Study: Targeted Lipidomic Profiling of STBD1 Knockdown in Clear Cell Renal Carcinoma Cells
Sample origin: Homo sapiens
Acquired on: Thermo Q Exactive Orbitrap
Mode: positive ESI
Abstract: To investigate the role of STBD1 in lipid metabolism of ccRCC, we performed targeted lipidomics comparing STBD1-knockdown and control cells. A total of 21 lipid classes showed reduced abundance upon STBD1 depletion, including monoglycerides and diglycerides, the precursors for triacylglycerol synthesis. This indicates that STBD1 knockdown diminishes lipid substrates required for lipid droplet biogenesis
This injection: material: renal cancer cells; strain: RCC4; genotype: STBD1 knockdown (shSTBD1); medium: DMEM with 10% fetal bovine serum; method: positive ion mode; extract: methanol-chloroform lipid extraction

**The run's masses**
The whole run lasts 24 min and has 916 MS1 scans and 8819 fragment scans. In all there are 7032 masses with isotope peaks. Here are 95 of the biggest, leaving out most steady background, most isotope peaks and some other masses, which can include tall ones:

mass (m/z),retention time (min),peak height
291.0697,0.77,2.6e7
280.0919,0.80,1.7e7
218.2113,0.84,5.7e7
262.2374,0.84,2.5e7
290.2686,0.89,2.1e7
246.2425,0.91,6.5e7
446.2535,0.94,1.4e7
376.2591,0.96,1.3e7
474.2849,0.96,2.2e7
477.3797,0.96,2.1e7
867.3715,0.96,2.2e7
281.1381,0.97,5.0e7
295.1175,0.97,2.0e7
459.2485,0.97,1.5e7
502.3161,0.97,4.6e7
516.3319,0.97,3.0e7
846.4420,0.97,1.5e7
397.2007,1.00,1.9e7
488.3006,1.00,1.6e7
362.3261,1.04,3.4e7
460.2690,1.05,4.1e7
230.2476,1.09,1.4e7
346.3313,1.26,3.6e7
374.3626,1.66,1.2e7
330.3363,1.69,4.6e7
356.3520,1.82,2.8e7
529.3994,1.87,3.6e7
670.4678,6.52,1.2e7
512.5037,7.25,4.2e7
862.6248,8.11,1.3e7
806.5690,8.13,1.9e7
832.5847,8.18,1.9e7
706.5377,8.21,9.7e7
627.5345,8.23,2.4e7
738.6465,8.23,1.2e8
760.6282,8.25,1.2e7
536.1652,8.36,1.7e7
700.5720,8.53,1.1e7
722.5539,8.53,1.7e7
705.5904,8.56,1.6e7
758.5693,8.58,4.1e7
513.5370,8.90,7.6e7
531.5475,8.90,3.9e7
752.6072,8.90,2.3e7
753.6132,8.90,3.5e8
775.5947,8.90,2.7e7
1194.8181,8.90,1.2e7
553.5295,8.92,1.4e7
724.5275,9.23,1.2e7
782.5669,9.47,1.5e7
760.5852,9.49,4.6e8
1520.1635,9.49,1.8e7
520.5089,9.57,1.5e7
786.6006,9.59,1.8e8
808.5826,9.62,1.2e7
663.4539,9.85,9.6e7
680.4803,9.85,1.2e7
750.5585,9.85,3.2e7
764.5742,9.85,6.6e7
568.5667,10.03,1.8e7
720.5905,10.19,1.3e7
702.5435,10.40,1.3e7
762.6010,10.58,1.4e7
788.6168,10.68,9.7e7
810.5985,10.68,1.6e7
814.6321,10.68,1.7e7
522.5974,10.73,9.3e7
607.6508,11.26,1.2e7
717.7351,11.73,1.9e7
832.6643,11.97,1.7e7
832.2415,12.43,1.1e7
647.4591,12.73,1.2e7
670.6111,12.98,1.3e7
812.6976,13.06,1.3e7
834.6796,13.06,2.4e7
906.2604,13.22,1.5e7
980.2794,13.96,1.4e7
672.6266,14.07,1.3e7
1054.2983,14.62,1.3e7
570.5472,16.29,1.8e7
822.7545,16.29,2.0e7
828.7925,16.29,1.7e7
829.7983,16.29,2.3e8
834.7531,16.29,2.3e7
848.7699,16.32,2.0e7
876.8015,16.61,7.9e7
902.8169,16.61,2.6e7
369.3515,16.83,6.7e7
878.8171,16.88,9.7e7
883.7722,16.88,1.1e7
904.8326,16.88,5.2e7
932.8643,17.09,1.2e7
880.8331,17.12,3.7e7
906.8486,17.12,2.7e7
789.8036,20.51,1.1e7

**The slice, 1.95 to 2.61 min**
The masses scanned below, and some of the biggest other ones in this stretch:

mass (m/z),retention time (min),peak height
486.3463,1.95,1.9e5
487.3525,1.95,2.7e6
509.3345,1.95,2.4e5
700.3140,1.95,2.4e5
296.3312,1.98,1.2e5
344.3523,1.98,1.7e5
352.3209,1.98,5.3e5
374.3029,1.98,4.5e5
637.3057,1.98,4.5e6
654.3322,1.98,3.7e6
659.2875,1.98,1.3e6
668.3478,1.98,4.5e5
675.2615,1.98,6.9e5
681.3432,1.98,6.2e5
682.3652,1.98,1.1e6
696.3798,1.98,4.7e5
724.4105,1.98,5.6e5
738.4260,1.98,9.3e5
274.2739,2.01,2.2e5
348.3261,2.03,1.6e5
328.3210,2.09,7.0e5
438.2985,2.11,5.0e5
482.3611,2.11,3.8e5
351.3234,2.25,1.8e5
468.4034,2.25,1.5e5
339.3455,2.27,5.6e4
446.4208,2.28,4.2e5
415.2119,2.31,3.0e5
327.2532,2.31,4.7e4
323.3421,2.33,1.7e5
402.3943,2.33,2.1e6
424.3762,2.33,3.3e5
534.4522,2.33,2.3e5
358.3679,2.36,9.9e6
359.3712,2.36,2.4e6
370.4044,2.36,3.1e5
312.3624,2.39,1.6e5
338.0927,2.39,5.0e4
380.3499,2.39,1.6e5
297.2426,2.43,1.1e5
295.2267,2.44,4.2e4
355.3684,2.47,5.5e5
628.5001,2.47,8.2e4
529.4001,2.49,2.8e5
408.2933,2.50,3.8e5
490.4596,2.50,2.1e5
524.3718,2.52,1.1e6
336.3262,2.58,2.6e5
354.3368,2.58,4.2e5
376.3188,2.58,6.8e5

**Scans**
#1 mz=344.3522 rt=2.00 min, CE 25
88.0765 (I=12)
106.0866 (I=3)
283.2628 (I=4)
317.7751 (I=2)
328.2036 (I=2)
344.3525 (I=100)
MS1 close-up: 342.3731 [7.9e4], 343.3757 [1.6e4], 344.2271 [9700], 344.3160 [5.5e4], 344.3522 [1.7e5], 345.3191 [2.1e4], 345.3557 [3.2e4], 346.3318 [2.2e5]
Ion formula C21H46NO2+; adduct and structure open.

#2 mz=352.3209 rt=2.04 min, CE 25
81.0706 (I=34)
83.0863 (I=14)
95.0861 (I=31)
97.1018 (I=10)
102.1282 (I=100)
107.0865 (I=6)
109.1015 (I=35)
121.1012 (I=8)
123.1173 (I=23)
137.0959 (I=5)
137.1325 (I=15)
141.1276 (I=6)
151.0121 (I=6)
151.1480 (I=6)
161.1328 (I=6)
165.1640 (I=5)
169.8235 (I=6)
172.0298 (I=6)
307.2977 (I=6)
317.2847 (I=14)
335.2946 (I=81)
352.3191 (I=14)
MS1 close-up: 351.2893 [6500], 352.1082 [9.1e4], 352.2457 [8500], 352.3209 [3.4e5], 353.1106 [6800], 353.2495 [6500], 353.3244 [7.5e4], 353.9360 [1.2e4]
Ion formula C22H42NO2+; adduct and structure open.
Peak formulas, by exact mass:
- 81.0706 C6H9+
- 83.0863 C6H11+
- 95.0861 C7H11+
- 97.1018 C7H13+
- 107.0865 C8H11+
- 109.1015 C8H13+
- 121.1012 C9H13+
- 123.1173 C9H15+
- 137.0959 C9H13O+
- 137.1325 C10H17+
- 141.1276 C9H17O+
- 151.1480 C11H19+
- 161.1328 C12H17+
- 165.1640 C12H21+
- 317.2847 C22H37O+ (loss of H2O + NH3)
- 352.3191 precursor

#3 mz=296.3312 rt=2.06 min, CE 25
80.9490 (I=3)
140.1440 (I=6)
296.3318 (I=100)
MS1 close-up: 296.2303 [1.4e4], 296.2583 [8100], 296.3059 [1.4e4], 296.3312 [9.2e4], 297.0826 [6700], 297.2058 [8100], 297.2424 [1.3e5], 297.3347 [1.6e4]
Ion formula C20H42N+; adduct and structure open. May be an in-source fragment.
Peak formulas, by exact mass:
- 140.1440 C9H18N+
- 296.3318 precursor

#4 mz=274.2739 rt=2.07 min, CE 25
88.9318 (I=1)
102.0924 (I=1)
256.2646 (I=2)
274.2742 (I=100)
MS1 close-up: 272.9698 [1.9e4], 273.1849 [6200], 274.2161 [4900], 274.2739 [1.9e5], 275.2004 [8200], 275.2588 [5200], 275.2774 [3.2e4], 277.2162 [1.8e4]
Ion formula C16H36NO2+; adduct and structure open.
Peak formulas, by exact mass:
- 102.0924 C5H12NO+
- 256.2646 C16H34NO+ (loss of H2O)
- 274.2742 precursor

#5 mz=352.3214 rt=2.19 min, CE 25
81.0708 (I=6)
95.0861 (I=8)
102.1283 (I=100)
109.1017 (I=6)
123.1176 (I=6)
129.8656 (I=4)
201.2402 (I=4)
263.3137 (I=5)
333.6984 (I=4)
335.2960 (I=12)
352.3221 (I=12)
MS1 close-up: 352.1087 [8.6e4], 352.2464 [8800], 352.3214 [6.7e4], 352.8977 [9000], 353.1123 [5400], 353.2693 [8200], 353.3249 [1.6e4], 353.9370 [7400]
Ion formula C22H42NO2+; adduct and structure open.
Peak formulas, by exact mass:
- 81.0708 C6H9+
- 95.0861 C7H11+
- 109.1017 C8H13+
- 123.1176 C9H15+
- 335.2960 C22H39O2+ (loss of NH3)
- 352.3221 precursor

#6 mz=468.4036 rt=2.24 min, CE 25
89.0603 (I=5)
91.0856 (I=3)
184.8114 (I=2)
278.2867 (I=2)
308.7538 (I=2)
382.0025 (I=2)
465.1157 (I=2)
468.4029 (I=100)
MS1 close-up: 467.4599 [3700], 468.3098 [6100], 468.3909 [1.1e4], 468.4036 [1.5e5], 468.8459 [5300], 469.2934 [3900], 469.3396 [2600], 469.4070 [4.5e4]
Ion formula C26H55NNaO4+; adduct and structure open. This ion alone may not settle the call.

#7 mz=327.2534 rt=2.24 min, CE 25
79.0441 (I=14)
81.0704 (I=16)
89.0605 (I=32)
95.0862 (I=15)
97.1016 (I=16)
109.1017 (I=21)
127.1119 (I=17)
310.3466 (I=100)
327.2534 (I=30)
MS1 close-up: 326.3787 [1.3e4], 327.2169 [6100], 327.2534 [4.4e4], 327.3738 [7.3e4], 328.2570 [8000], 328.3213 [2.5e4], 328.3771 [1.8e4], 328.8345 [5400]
Ion formula C19H35O4+; adduct and structure open. A better scan would help confirm this. The spectrum may be mixed.
Peak formulas, by exact mass:
- 81.0704 C6H9+
- 95.0862 C7H11+
- 97.1016 C7H13+
- 109.1017 C8H13+
- 127.1119 C8H15O+
- 327.2534 precursor

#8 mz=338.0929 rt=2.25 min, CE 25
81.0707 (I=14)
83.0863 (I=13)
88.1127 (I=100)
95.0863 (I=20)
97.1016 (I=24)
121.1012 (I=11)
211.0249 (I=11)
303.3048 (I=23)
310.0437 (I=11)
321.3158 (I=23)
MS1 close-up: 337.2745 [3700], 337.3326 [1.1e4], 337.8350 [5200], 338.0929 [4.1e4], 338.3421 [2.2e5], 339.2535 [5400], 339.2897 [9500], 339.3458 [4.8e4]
Formula candidates: C16H15F3N3S+, score 0.90. The first would be C16H14F3N3S as [M+H]+. If C16H15F3N3S+: fragment formulas: 121.1012 C9H13+, 97.1016 C7H13+, 95.0863 C7H11+, 83.0863 C6H11+, 81.0707 C6H9+. The spectrum may be mixed.

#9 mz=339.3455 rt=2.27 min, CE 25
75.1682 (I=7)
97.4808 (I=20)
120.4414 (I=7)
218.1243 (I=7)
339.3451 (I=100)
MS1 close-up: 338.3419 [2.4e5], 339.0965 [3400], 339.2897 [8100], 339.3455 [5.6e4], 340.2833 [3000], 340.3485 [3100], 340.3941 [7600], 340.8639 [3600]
Ion formula C22H44NO+; adduct and structure open. The selected precursor is its M+1 isotope peak.

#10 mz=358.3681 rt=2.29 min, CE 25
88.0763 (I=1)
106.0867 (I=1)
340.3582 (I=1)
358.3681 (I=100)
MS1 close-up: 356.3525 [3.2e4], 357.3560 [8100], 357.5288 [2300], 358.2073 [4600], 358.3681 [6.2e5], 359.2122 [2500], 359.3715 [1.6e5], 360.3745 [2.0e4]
Ion formula C22H48NO2+; adduct and structure open.
Peak formulas, by exact mass:
- 340.3582 C22H46NO+ (loss of H2O)
- 358.3681 precursor

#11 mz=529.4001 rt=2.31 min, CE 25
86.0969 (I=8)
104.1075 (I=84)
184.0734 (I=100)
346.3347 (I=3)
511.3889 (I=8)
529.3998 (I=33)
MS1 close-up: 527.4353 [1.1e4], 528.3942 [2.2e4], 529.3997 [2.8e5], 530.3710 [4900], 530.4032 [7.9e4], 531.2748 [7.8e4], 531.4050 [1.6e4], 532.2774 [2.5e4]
Level 4: C32H53N2O4+.
Peak formulas, by exact mass:
- 86.0969 C5H12N+
- 104.1075 C5H14NO+
- 529.3998 precursor

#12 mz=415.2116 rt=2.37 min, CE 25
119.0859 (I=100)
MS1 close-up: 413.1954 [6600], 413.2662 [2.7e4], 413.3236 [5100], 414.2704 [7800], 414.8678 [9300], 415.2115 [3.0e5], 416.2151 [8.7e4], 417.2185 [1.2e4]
Ion formula C24H31O6+; adduct and structure open.
Structure candidates, most likely first:
- Schizandrin, COc1cc2c(c(OC)c1OC)-c1c(cc(OC)c(OC)c1OC)CC(C)(O)C(C)C2 as [M+H-H2O]+, p=27%
- CCc1ccc(C2OC3COC(c4ccc(CC)cc4)OC3C(C(O)CO)O2)cc1 as [M+H]+, p=4%
- Dimethyldibenzylidene sorbitol, Cc1ccc(C2OC3COC(c4ccc(C)c(C)c4)OC3C(C(O)CO)O2)cc1C as [M+H]+, p=3%
- not listed, p=66%
Peak formulas, by exact mass:
- 119.0859 C9H11+

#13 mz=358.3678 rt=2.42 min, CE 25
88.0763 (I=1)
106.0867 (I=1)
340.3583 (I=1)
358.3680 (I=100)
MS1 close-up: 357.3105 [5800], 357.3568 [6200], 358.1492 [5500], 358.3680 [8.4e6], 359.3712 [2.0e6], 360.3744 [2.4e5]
Ion formula C22H48NO2+; adduct and structure open.
Peak formulas, by exact mass:
- 340.3583 C22H46NO+ (loss of H2O)
- 358.3680 precursor

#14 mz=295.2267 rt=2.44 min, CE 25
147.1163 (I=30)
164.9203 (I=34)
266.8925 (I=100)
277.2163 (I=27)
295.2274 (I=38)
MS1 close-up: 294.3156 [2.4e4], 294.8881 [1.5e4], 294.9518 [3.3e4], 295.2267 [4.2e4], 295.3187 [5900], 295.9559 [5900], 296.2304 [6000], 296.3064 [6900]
Tentative composition C18H31O3+. The spectrum may be mixed.

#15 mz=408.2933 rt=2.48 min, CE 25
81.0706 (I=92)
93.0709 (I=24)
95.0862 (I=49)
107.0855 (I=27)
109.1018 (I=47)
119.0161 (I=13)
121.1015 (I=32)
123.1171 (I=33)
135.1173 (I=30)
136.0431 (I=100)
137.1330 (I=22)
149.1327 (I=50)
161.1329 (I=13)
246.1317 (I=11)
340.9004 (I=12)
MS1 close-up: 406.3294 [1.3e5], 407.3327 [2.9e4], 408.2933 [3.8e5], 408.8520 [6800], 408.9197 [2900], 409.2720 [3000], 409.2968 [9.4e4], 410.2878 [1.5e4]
C24H42NO2S+; most likely C24H41NO2S as [M+H]+. No structure assigned. Likely class: Prenol lipids.
Structure candidates for C24H41NO2S [M+H]+, most likely first:
- COC(=O)C(N)CSCC=C(C)CCC=C(C)CCC=C(C)CCC=C(C)C, p=37%
- COC(=O)C(CS)NCC=C(C)CCC=C(C)CCC=C(C)CCC=C(C)C, p=4%
- COC(=O)C(N)CSC(C=C(C)CCC=C(C)C)CC=C(C)CCC=C(C)C, p=3%
- not listed, p=56%
Peak formulas, by exact mass:
- 81.0706 C6H9+
- 93.0709 C7H9+
- 95.0862 C7H11+
- 107.0855 C8H11+
- 109.1018 C8H13+
- 119.0161 C4H7O2S+
- 121.1015 C9H13+
- 123.1171 C9H15+
- 135.1173 C10H15+
- 136.0431 C4H10NO2S+
- 137.1330 C10H17+
- 149.1327 C11H17+
- 161.1329 C12H17+

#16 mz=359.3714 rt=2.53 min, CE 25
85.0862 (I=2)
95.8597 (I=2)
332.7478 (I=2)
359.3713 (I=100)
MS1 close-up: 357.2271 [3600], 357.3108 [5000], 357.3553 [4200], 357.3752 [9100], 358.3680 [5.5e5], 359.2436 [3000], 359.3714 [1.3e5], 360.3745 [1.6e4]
Ion formula C22H48NO2+; adduct and structure open. The selected precursor is its M+1 isotope peak.

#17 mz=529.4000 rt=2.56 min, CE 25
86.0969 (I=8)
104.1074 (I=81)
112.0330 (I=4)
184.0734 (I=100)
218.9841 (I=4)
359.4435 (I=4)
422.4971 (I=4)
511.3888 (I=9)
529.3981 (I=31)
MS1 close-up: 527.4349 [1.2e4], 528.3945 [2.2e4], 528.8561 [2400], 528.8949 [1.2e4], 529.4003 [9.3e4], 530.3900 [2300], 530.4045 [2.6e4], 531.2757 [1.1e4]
Formula only (level 4): ion C32H53N2O4+; adduct uncertain.
Peak formulas, by exact mass:
- 86.0969 C5H12N+
- 104.1074 C5H14NO+
- 529.3981 precursor

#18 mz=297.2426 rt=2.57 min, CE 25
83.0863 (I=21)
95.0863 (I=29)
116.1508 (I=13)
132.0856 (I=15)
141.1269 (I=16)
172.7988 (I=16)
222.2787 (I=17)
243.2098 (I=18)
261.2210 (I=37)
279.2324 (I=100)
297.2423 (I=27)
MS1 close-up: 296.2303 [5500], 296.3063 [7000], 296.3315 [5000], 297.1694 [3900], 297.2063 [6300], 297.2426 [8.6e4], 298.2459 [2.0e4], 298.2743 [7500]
C18H33O3+; most likely C18H32O3 as [M+H]+. No structure assigned.
Peak formulas, by exact mass:
- 83.0863 C6H11+
- 95.0863 C7H11+
- 279.2324 C18H31O2+ (loss of H2O)
- 297.2423 precursor

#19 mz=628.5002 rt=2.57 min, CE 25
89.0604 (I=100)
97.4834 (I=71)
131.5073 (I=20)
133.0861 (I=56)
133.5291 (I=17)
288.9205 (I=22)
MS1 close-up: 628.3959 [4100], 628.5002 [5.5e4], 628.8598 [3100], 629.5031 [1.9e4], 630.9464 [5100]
[M+NH4]+ of C32H66O10; a weak lead is CCCCCCCCCCCCCCOCCOCCOCCOCCOCCOCCOCCOCCOCCO or something close to it.
Structure candidates for C32H66O10 [M+NH4]+, most likely first:
- CCCCCCCCCCCCCCOCCOCCOCCOCCOCCOCCOCCOCCOCCO, p=38%
- CCCCCCCCOCCOCCOCCOCCOCCOCCOCCOCCOCCOCCCCCC, p=8%
- CCCCCCCOCCOCCOCCOCCOCCOCCOCCOCCOCCOCCCCCCC, p=6%
- not listed, p=48%
Peak formulas, by exact mass:
- 89.0604 C4H9O2+
- 133.0861 C6H13O3+

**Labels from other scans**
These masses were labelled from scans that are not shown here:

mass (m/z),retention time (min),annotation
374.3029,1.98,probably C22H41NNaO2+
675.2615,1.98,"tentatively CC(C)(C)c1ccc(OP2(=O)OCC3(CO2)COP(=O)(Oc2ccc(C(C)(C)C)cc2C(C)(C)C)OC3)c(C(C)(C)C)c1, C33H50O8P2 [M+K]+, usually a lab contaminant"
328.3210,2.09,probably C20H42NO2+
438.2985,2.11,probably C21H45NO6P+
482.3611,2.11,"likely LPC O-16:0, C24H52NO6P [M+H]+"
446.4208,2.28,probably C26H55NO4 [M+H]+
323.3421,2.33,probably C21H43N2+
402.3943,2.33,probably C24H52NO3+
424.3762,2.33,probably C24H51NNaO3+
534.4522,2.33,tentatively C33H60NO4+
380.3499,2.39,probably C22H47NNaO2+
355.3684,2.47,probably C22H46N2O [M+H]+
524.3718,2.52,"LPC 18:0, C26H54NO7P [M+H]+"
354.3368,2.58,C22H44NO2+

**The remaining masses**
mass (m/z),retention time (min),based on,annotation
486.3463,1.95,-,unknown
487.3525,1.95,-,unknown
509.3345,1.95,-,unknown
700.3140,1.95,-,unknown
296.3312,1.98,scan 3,probably C20H42N+
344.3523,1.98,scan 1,C21H46NO2+
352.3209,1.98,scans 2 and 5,C22H42NO2+
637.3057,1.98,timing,"probably [M+H]+ of the molecule that gives 675.2615 (C33H50O8P2), usually a lab contaminant"
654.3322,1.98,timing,"probably [M+NH4]+ of the molecule that gives 675.2615 (C33H50O8P2), usually a lab contaminant"
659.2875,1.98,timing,"probably [M+Na]+ of the molecule that gives 675.2615 (C33H50O8P2), usually a lab contaminant"
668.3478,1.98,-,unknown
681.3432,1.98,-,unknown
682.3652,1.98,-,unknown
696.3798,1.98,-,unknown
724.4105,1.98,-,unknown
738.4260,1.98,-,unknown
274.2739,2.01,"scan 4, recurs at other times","C16H36NO2+ (perhaps background, or a peak's tail)"
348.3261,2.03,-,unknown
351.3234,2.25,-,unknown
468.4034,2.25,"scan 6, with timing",probably [M+Na]+ of the molecule that gives 446.4208 (C26H55NO4)
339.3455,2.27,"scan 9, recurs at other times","perhaps an isotope peak of C22H44NO+ (perhaps background, or a peak's tail)"
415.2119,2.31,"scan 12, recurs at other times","C24H31O6+ (perhaps background, or a peak's tail)"
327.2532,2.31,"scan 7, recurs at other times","probably C19H35O4+ (the spectrum may be mixed) (perhaps background, or a peak's tail)"
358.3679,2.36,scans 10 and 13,C22H48NO2+
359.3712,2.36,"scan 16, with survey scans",probably an isotope peak of 358.3679
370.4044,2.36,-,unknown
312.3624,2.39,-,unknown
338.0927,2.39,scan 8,unknown
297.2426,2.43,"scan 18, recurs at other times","probably C18H32O3 [M+H]+ (perhaps background, or a peak's tail)"
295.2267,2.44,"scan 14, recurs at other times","tentatively C18H31O3+ (the spectrum may be mixed) (perhaps background, or a peak's tail)"
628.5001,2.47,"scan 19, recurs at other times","tentatively CCCCCCCCCCCCCCOCCOCCOCCOCCOCCOCCOCCOCCOCCO or an isomer, C32H66O10 [M+NH4]+, usually a lab contaminant (perhaps background, or a peak's tail)"
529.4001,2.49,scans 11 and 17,C32H53N2O4+
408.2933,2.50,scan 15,probably C24H41NO2S [M+H]+
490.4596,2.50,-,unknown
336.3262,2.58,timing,probably [M+H-H2O]+ of the molecule that gives 354.3368 (C22H43NO2)
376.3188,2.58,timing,probably [M+Na]+ of the molecule that gives 354.3368 (C22H43NO2)

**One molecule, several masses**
- At 1.98 min, 4 masses probably come from one molecule, tentatively CC(C)(C)c1ccc(OP2(=O)OCC3(CO2)COP(=O)(Oc2ccc(C(C)(C)C)cc2C(C)(C)C)OC3)c(C(C)(C)C)c1 (C33H50O8P2), usually a lab contaminant: 675.2615 [M+K]+, 637.3057 [M+H]+, 659.2875 [M+Na]+ and 654.3322 [M+NH4]+.
- At 2.28 min, 2 masses probably come from one molecule, C26H55NO4: 446.4208 [M+H]+ and 468.4034 [M+Na]+.
- At 2.58 min, 3 masses probably come from one molecule, C22H43NO2: 354.3368 [M+H]+, 376.3188 [M+Na]+ and 336.3262 [M+H-H2O]+.